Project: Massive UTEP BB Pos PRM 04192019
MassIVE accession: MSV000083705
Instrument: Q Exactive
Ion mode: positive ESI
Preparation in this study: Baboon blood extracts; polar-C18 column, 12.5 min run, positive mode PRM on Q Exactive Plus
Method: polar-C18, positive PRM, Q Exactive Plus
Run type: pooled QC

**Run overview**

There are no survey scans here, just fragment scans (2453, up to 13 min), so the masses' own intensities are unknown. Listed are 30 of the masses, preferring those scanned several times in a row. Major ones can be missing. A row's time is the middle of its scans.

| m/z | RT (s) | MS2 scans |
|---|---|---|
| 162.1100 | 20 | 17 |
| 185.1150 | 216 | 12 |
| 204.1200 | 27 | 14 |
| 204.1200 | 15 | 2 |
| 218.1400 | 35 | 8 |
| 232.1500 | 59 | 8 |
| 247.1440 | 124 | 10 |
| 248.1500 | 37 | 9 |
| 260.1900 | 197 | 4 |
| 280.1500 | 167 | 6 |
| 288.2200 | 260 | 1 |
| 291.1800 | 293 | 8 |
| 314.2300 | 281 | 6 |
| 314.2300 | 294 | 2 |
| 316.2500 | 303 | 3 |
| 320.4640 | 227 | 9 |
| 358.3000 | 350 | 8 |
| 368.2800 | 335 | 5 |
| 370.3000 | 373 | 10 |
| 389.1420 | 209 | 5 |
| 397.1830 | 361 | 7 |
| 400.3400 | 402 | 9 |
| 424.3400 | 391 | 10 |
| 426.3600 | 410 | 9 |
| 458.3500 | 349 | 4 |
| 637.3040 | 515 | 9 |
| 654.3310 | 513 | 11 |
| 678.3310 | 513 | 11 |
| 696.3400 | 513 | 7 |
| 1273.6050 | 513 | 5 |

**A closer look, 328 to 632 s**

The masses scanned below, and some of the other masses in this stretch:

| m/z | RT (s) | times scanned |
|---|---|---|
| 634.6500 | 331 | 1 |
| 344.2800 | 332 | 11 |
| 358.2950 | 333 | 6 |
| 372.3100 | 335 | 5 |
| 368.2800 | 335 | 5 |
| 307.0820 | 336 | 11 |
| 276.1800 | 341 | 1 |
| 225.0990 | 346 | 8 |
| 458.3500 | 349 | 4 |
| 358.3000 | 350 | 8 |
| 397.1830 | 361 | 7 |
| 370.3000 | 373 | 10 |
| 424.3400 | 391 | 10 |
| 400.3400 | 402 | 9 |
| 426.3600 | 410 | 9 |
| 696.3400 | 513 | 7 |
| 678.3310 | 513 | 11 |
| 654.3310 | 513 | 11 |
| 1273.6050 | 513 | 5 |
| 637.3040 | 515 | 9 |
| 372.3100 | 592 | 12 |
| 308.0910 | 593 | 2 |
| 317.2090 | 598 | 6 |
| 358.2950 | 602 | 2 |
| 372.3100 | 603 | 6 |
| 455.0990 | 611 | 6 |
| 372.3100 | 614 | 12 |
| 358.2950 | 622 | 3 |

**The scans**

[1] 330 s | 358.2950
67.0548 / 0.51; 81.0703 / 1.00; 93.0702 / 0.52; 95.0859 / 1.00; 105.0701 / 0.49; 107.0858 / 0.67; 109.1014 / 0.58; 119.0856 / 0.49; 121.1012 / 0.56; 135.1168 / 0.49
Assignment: Tentative composition C20H40NO4+. This scan alone may not settle the call.
Assigned peaks: 67.0548 = C5H7+; 81.0703 = C6H9+; 93.0702 = C7H9+; 95.0859 = C7H11+; 105.0701 = C8H9+; 107.0858 = C8H11+; 109.1014 = C8H13+; 119.0856 = C9H11+; 121.1012 = C9H13+; 135.1168 = C10H15+

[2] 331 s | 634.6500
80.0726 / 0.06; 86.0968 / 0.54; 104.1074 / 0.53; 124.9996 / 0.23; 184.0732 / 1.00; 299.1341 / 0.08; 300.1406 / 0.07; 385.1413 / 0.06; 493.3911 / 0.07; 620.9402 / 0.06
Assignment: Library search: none. Formula: undetermined. Low-mass fragments fit 104.1074 C5H14NO+, 86.0968 C5H12N+. Often a marker: 104.1074 (choline); isomers are possible.

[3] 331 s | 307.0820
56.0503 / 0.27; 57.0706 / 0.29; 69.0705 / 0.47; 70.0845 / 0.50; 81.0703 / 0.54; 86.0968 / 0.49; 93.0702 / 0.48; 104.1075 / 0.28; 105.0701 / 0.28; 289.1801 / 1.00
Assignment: Tentative composition C16H11N4O3+. The call may need more than this one scan.

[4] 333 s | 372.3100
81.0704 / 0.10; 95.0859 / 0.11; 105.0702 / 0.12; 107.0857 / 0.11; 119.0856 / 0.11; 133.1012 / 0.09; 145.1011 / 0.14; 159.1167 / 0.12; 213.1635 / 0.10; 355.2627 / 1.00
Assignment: Tentative composition C21H42NO4+. This scan alone may not settle the call. Some main peaks are unassigned, so the spectrum may be mixed.

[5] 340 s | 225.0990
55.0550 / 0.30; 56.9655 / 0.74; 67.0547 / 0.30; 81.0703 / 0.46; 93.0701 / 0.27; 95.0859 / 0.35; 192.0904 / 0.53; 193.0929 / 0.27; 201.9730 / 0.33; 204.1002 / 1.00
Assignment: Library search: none. Formula: undetermined. Low-mass fragments fit 95.0859 C7H11+, 93.0701 C7H9+, 81.0703 C6H9+, 67.0547 C5H7+, 55.0550 C4H7+.

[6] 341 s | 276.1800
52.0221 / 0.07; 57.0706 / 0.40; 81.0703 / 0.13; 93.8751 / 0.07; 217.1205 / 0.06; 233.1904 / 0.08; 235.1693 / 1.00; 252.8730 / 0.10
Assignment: Tentative composition C13H26NO5+. This scan alone may not settle the call. Some main peaks are unassigned, so the spectrum may be mixed.

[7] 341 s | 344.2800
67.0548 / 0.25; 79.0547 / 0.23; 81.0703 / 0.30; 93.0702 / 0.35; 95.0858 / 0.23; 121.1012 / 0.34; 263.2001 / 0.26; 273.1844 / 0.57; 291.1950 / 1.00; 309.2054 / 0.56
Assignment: The ion is C19H38NO4+. This scan alone may not settle the call.
Assigned peaks: 67.0548 = C5H7+; 79.0547 = C6H7+; 81.0703 = C6H9+; 93.0702 = C7H9+; 95.0858 = C7H11+; 121.1012 = C9H13+; 263.2001 = C17H27O2+

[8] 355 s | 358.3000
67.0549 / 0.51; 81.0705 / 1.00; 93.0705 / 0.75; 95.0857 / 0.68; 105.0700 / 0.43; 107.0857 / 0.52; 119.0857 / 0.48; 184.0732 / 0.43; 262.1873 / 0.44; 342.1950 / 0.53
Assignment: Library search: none. Formula: undetermined. Low-mass fragments fit 119.0857 C9H11+, 107.0857 C8H11+, 105.0700 C8H9+, 95.0857 C7H11+, 93.0705 C7H9+, 81.0705 C6H9+, 67.0549 C5H7+.

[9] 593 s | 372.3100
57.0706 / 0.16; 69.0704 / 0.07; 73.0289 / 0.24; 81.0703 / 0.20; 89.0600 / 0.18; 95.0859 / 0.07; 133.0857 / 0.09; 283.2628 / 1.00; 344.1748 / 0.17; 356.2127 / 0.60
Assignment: Tentative composition C21H42NO4+.
Assigned peaks: 57.0706 = C4H9+; 69.0704 = C5H9+; 73.0289 = C3H5O2+; 81.0703 = C6H9+; 95.0859 = C7H11+; 283.2628 = C18H35O2+ loss of C3H7NO2

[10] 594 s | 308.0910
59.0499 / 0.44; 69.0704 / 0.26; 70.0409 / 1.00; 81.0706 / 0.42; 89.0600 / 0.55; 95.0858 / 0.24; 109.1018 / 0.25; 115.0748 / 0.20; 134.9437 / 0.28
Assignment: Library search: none. Ranked ion formulas (unconfirmed): C18H14NO4+, score 0.60; C10H18N3O6S+, score 0.18. Low-mass fragments fit 109.1018 C8H13+, 95.0858 C7H11+, 89.0600 C4H9O2+, 81.0706 C6H9+, 69.0704 C5H9+, 59.0499 C3H7O+. Often a marker: 89.0600 (polyethylene glycol unit); isomers are possible.

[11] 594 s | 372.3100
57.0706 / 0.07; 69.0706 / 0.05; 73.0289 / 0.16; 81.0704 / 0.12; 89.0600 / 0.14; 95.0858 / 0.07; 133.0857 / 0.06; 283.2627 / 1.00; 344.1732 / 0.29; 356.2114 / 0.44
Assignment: Tentative composition C21H42NO4+. This scan alone may not settle the call.
Assigned peaks: 57.0706 = C4H9+; 69.0706 = C5H9+; 73.0289 = C3H5O2+; 81.0704 = C6H9+; 95.0858 = C7H11+; 283.2627 = C18H35O2+ loss of C3H7NO2

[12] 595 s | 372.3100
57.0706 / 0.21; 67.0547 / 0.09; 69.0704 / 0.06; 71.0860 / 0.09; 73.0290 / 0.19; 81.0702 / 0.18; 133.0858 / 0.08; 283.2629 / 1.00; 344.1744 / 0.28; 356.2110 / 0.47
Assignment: Tentative composition C21H42NO4+. This scan alone may not settle the call.
Assigned peaks: 57.0706 = C4H9+; 67.0547 = C5H7+; 69.0704 = C5H9+; 71.0860 = C5H11+; 73.0290 = C3H5O2+; 81.0702 = C6H9+; 283.2629 = C18H35O2+ loss of C3H7NO2

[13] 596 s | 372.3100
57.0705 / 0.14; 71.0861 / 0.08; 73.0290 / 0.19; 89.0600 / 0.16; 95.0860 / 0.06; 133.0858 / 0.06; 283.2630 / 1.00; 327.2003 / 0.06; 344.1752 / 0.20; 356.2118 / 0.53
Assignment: Tentative composition C21H42NO4+. The call may need more than this one scan.
Assigned peaks: 57.0705 = C4H9+; 71.0861 = C5H11+; 73.0290 = C3H5O2+; 95.0860 = C7H11+; 283.2630 = C18H35O2+ loss of C3H7NO2

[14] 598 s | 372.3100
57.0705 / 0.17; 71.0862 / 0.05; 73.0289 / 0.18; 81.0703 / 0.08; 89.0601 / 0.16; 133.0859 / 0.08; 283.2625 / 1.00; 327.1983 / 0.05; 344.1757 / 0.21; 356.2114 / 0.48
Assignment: Tentative composition C21H42NO4+. The call may need more than this one scan.
Assigned peaks: 57.0705 = C4H9+; 71.0862 = C5H11+; 73.0289 = C3H5O2+; 81.0703 = C6H9+; 283.2625 = C18H35O2+ loss of C3H7NO2

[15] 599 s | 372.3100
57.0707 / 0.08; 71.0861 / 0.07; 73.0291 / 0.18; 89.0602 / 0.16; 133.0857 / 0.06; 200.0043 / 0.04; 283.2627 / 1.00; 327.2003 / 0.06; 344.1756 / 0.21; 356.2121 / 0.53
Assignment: Tentative composition C21H42NO4+. The call may need more than this one scan.
Assigned peaks: 57.0707 = C4H9+; 71.0861 = C5H11+; 73.0291 = C3H5O2+; 283.2627 = C18H35O2+ loss of C3H7NO2

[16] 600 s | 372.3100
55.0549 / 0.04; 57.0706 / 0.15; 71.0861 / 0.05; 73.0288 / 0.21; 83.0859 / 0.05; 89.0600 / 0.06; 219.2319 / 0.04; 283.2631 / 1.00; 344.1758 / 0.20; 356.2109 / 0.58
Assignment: Tentative composition C21H42NO4+. The call may need more than this one scan.
Assigned peaks: 57.0706 = C4H9+; 71.0861 = C5H11+; 73.0288 = C3H5O2+; 83.0859 = C6H11+; 283.2631 = C18H35O2+ loss of C3H7NO2

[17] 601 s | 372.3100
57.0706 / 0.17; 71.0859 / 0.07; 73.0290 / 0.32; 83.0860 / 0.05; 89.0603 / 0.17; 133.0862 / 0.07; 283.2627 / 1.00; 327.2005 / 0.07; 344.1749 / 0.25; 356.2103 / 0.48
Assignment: Tentative composition C21H42NO4+. The call may need more than this one scan.
Assigned peaks: 57.0706 = C4H9+; 71.0859 = C5H11+; 73.0290 = C3H5O2+; 83.0860 = C6H11+; 283.2627 = C18H35O2+ loss of C3H7NO2

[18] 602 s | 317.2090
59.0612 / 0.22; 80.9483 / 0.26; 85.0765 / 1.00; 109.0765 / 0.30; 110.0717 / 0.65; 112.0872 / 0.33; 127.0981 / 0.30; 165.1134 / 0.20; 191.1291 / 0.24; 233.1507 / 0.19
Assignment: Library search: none. Ranked ion formulas (unconfirmed): C16H25N6O+, score 0.12. Low-mass fragments fit 109.0765 C6H9N2+, 85.0765 C4H9N2+, 59.0612 C2H7N2+.

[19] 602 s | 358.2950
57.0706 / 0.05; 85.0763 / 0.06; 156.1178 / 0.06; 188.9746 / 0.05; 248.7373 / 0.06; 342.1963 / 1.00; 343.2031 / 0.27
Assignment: Tentative composition C20H40NO4+.

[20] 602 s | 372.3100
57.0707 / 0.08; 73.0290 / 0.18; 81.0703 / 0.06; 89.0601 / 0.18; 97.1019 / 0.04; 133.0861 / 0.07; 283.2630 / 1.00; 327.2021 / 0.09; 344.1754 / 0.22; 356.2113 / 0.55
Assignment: Tentative composition C21H42NO4+. The call may need more than this one scan.
Assigned peaks: 57.0707 = C4H9+; 73.0290 = C3H5O2+; 81.0703 = C6H9+; 97.1019 = C7H13+; 283.2630 = C18H35O2+ loss of C3H7NO2

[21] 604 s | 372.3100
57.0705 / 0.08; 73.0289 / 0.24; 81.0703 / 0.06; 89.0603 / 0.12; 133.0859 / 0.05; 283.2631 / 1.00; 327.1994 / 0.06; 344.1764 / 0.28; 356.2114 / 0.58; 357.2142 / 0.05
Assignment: Tentative composition C21H42NO4+. The call may need more than this one scan.
Assigned peaks: 57.0705 = C4H9+; 73.0289 = C3H5O2+; 81.0703 = C6H9+; 283.2631 = C18H35O2+ loss of C3H7NO2

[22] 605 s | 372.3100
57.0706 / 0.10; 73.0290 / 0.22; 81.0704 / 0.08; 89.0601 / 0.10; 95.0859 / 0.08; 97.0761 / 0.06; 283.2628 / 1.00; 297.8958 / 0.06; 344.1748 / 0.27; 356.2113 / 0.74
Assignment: Tentative composition C21H42NO4+. The call may need more than this one scan.
Assigned peaks: 57.0706 = C4H9+; 73.0290 = C3H5O2+; 81.0704 = C6H9+; 95.0859 = C7H11+; 283.2628 = C18H35O2+ loss of C3H7NO2

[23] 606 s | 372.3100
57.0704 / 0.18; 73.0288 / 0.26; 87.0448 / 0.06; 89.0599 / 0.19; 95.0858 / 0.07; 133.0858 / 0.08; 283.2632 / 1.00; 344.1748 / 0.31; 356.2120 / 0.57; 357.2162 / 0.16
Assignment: Tentative composition C21H42NO4+. The call may need more than this one scan.
Assigned peaks: 57.0704 = C4H9+; 73.0288 = C3H5O2+; 87.0448 = C4H7O2+; 95.0858 = C7H11+; 283.2632 = C18H35O2+ loss of C3H7NO2

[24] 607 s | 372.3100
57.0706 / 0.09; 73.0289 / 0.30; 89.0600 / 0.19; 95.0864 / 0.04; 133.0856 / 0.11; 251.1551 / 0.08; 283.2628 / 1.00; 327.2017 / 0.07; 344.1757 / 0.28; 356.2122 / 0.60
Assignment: Tentative composition C21H42NO4+. The call may need more than this one scan.
Assigned peaks: 57.0706 = C4H9+; 73.0289 = C3H5O2+; 95.0864 = C7H11+; 283.2628 = C18H35O2+ loss of C3H7NO2

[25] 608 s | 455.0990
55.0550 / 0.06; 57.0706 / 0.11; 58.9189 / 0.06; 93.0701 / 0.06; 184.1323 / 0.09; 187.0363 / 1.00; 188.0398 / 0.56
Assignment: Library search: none. Formula: undetermined. Low-mass fragments fit 93.0701 C7H9+, 57.0706 C4H9+, 55.0550 C4H7+.

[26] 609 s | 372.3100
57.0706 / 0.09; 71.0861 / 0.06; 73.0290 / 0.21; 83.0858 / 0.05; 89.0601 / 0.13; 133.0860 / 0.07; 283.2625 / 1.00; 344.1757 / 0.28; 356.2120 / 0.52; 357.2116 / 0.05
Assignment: Tentative composition C21H42NO4+. The call may need more than this one scan.
Assigned peaks: 57.0706 = C4H9+; 71.0861 = C5H11+; 73.0290 = C3H5O2+; 83.0858 = C6H11+; 283.2625 = C18H35O2+ loss of C3H7NO2

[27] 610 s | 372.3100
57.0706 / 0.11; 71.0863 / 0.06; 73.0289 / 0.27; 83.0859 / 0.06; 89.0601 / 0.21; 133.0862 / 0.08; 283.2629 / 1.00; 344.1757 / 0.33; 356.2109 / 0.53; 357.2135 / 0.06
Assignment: Tentative composition C21H42NO4+. The call may need more than this one scan.
Assigned peaks: 57.0706 = C4H9+; 71.0863 = C5H11+; 73.0289 = C3H5O2+; 83.0859 = C6H11+; 283.2629 = C18H35O2+ loss of C3H7NO2

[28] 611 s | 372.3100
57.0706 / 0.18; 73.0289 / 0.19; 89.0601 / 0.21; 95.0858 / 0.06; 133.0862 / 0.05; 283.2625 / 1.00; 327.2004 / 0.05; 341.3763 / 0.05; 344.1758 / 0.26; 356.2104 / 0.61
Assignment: Tentative composition C21H42NO4+. The call may need more than this one scan.
Assigned peaks: 57.0706 = C4H9+; 73.0289 = C3H5O2+; 95.0858 = C7H11+; 283.2625 = C18H35O2+ loss of C3H7NO2

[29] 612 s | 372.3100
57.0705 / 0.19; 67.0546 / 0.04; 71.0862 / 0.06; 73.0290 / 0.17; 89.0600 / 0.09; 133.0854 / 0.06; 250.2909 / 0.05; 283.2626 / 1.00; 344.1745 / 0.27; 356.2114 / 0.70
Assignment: Tentative composition C21H42NO4+. The call may need more than this one scan.
Assigned peaks: 57.0705 = C4H9+; 67.0546 = C5H7+; 71.0862 = C5H11+; 73.0290 = C3H5O2+; 283.2626 = C18H35O2+ loss of C3H7NO2

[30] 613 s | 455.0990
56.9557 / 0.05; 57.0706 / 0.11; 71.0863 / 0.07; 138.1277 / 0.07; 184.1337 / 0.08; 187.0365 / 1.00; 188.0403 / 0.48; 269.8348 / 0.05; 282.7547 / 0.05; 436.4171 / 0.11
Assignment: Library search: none. Formula: undetermined. Low-mass fragments fit 71.0863 C5H11+, 57.0706 C4H9+.

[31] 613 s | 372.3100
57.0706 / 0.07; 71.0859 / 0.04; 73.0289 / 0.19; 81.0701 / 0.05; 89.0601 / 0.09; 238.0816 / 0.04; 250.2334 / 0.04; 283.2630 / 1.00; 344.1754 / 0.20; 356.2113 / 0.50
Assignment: Tentative composition C21H42NO4+. The call may need more than this one scan.
Assigned peaks: 57.0706 = C4H9+; 71.0859 = C5H11+; 73.0289 = C3H5O2+; 81.0701 = C6H9+; 283.2630 = C18H35O2+ loss of C3H7NO2

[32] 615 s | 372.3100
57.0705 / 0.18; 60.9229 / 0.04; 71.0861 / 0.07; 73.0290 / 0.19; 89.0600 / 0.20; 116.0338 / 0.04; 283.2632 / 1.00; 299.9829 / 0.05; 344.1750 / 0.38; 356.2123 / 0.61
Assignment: Tentative composition C21H42NO4+. The call may need more than this one scan.
Assigned peaks: 57.0705 = C4H9+; 71.0861 = C5H11+; 73.0290 = C3H5O2+; 116.0338 = C4H6NO3+; 283.2632 = C18H35O2+ loss of C3H7NO2

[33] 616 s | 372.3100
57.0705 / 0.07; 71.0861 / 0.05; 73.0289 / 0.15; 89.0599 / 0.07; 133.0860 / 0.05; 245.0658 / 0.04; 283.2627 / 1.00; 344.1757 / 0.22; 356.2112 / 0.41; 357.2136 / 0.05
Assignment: Tentative composition C21H42NO4+. The call may need more than this one scan.
Assigned peaks: 57.0705 = C4H9+; 71.0861 = C5H11+; 73.0289 = C3H5O2+; 283.2627 = C18H35O2+ loss of C3H7NO2

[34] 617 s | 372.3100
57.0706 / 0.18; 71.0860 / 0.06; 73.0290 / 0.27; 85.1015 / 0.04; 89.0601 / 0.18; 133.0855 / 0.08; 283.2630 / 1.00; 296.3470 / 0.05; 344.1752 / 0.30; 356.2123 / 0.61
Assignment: Tentative composition C21H42NO4+. The call may need more than this one scan.
Assigned peaks: 57.0706 = C4H9+; 71.0860 = C5H11+; 73.0290 = C3H5O2+; 85.1015 = C6H13+; 283.2630 = C18H35O2+ loss of C3H7NO2

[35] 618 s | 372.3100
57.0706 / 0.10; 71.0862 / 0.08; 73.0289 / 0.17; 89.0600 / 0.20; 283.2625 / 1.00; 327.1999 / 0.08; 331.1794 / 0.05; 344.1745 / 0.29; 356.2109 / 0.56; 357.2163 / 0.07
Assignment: Tentative composition C21H42NO4+. This scan alone may not settle the call.
Assigned peaks: 57.0706 = C4H9+; 71.0862 = C5H11+; 73.0289 = C3H5O2+; 283.2625 = C18H35O2+ loss of C3H7NO2

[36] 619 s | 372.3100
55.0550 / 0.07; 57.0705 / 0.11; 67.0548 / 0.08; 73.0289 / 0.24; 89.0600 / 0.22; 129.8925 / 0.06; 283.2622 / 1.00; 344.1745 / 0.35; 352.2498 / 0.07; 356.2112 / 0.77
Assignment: Tentative composition C21H42NO4+. This scan alone may not settle the call.
Assigned peaks: 55.0550 = C4H7+; 57.0705 = C4H9+; 67.0548 = C5H7+; 73.0289 = C3H5O2+; 283.2622 = C18H35O2+ loss of C3H7NO2

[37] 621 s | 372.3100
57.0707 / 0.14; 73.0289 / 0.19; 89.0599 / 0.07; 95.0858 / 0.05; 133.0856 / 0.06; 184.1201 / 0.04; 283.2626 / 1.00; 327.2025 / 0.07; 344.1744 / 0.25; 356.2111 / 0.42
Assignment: Tentative composition C21H42NO4+. This scan alone may not settle the call.
Assigned peaks: 57.0707 = C4H9+; 73.0289 = C3H5O2+; 95.0858 = C7H11+; 283.2626 = C18H35O2+ loss of C3H7NO2

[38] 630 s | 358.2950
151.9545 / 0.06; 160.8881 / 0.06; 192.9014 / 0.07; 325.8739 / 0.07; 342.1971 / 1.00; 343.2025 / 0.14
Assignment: Tentative composition C20H40NO4+. Another ion of the same compound would help confirm this.

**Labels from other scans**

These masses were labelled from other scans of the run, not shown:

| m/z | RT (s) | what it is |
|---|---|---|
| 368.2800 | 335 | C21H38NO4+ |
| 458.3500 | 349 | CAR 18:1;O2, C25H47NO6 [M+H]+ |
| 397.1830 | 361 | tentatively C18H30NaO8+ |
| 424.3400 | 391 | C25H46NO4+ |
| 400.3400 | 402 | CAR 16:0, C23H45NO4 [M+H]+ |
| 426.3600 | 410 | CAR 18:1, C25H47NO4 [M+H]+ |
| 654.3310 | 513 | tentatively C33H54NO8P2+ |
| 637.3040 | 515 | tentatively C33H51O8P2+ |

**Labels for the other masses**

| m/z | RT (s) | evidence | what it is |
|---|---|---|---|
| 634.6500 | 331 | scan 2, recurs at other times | unknown (perhaps background, or a peak's tail) |
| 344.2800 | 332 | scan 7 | probably C19H38NO4+ |
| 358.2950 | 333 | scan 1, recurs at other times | tentatively C20H40NO4+ (perhaps background, or a peak's tail) |
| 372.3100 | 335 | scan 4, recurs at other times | tentatively C21H42NO4+ (the spectrum may be mixed) (perhaps background, or a peak's tail) |
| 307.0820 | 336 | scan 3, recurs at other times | tentatively C16H11N4O3+ (perhaps background, or a peak's tail) |
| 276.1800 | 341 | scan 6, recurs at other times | tentatively C13H26NO5+ (the spectrum may be mixed) (perhaps background, or a peak's tail) |
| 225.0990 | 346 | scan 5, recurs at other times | unknown (perhaps background, or a peak's tail) |
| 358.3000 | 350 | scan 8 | unknown |
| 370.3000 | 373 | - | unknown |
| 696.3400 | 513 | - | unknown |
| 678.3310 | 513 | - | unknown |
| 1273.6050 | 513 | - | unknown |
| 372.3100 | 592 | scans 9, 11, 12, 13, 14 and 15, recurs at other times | tentatively C21H42NO4+ (perhaps background, or a peak's tail) |
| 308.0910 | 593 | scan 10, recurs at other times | unknown (perhaps background, or a peak's tail) |
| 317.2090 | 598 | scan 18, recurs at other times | unknown (perhaps background, or a peak's tail) |
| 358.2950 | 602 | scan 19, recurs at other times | tentatively C20H40NO4+ (perhaps background, or a peak's tail) |
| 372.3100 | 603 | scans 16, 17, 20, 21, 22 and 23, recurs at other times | tentatively C21H42NO4+ (perhaps background, or a peak's tail) |
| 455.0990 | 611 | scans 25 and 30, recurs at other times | unknown (perhaps background, or a peak's tail) |
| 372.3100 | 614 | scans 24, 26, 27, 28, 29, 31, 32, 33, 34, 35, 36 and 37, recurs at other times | tentatively C21H42NO4+ (perhaps background, or a peak's tail) |
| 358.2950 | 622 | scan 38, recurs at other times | tentatively C20H40NO4+ (perhaps background, or a peak's tail) |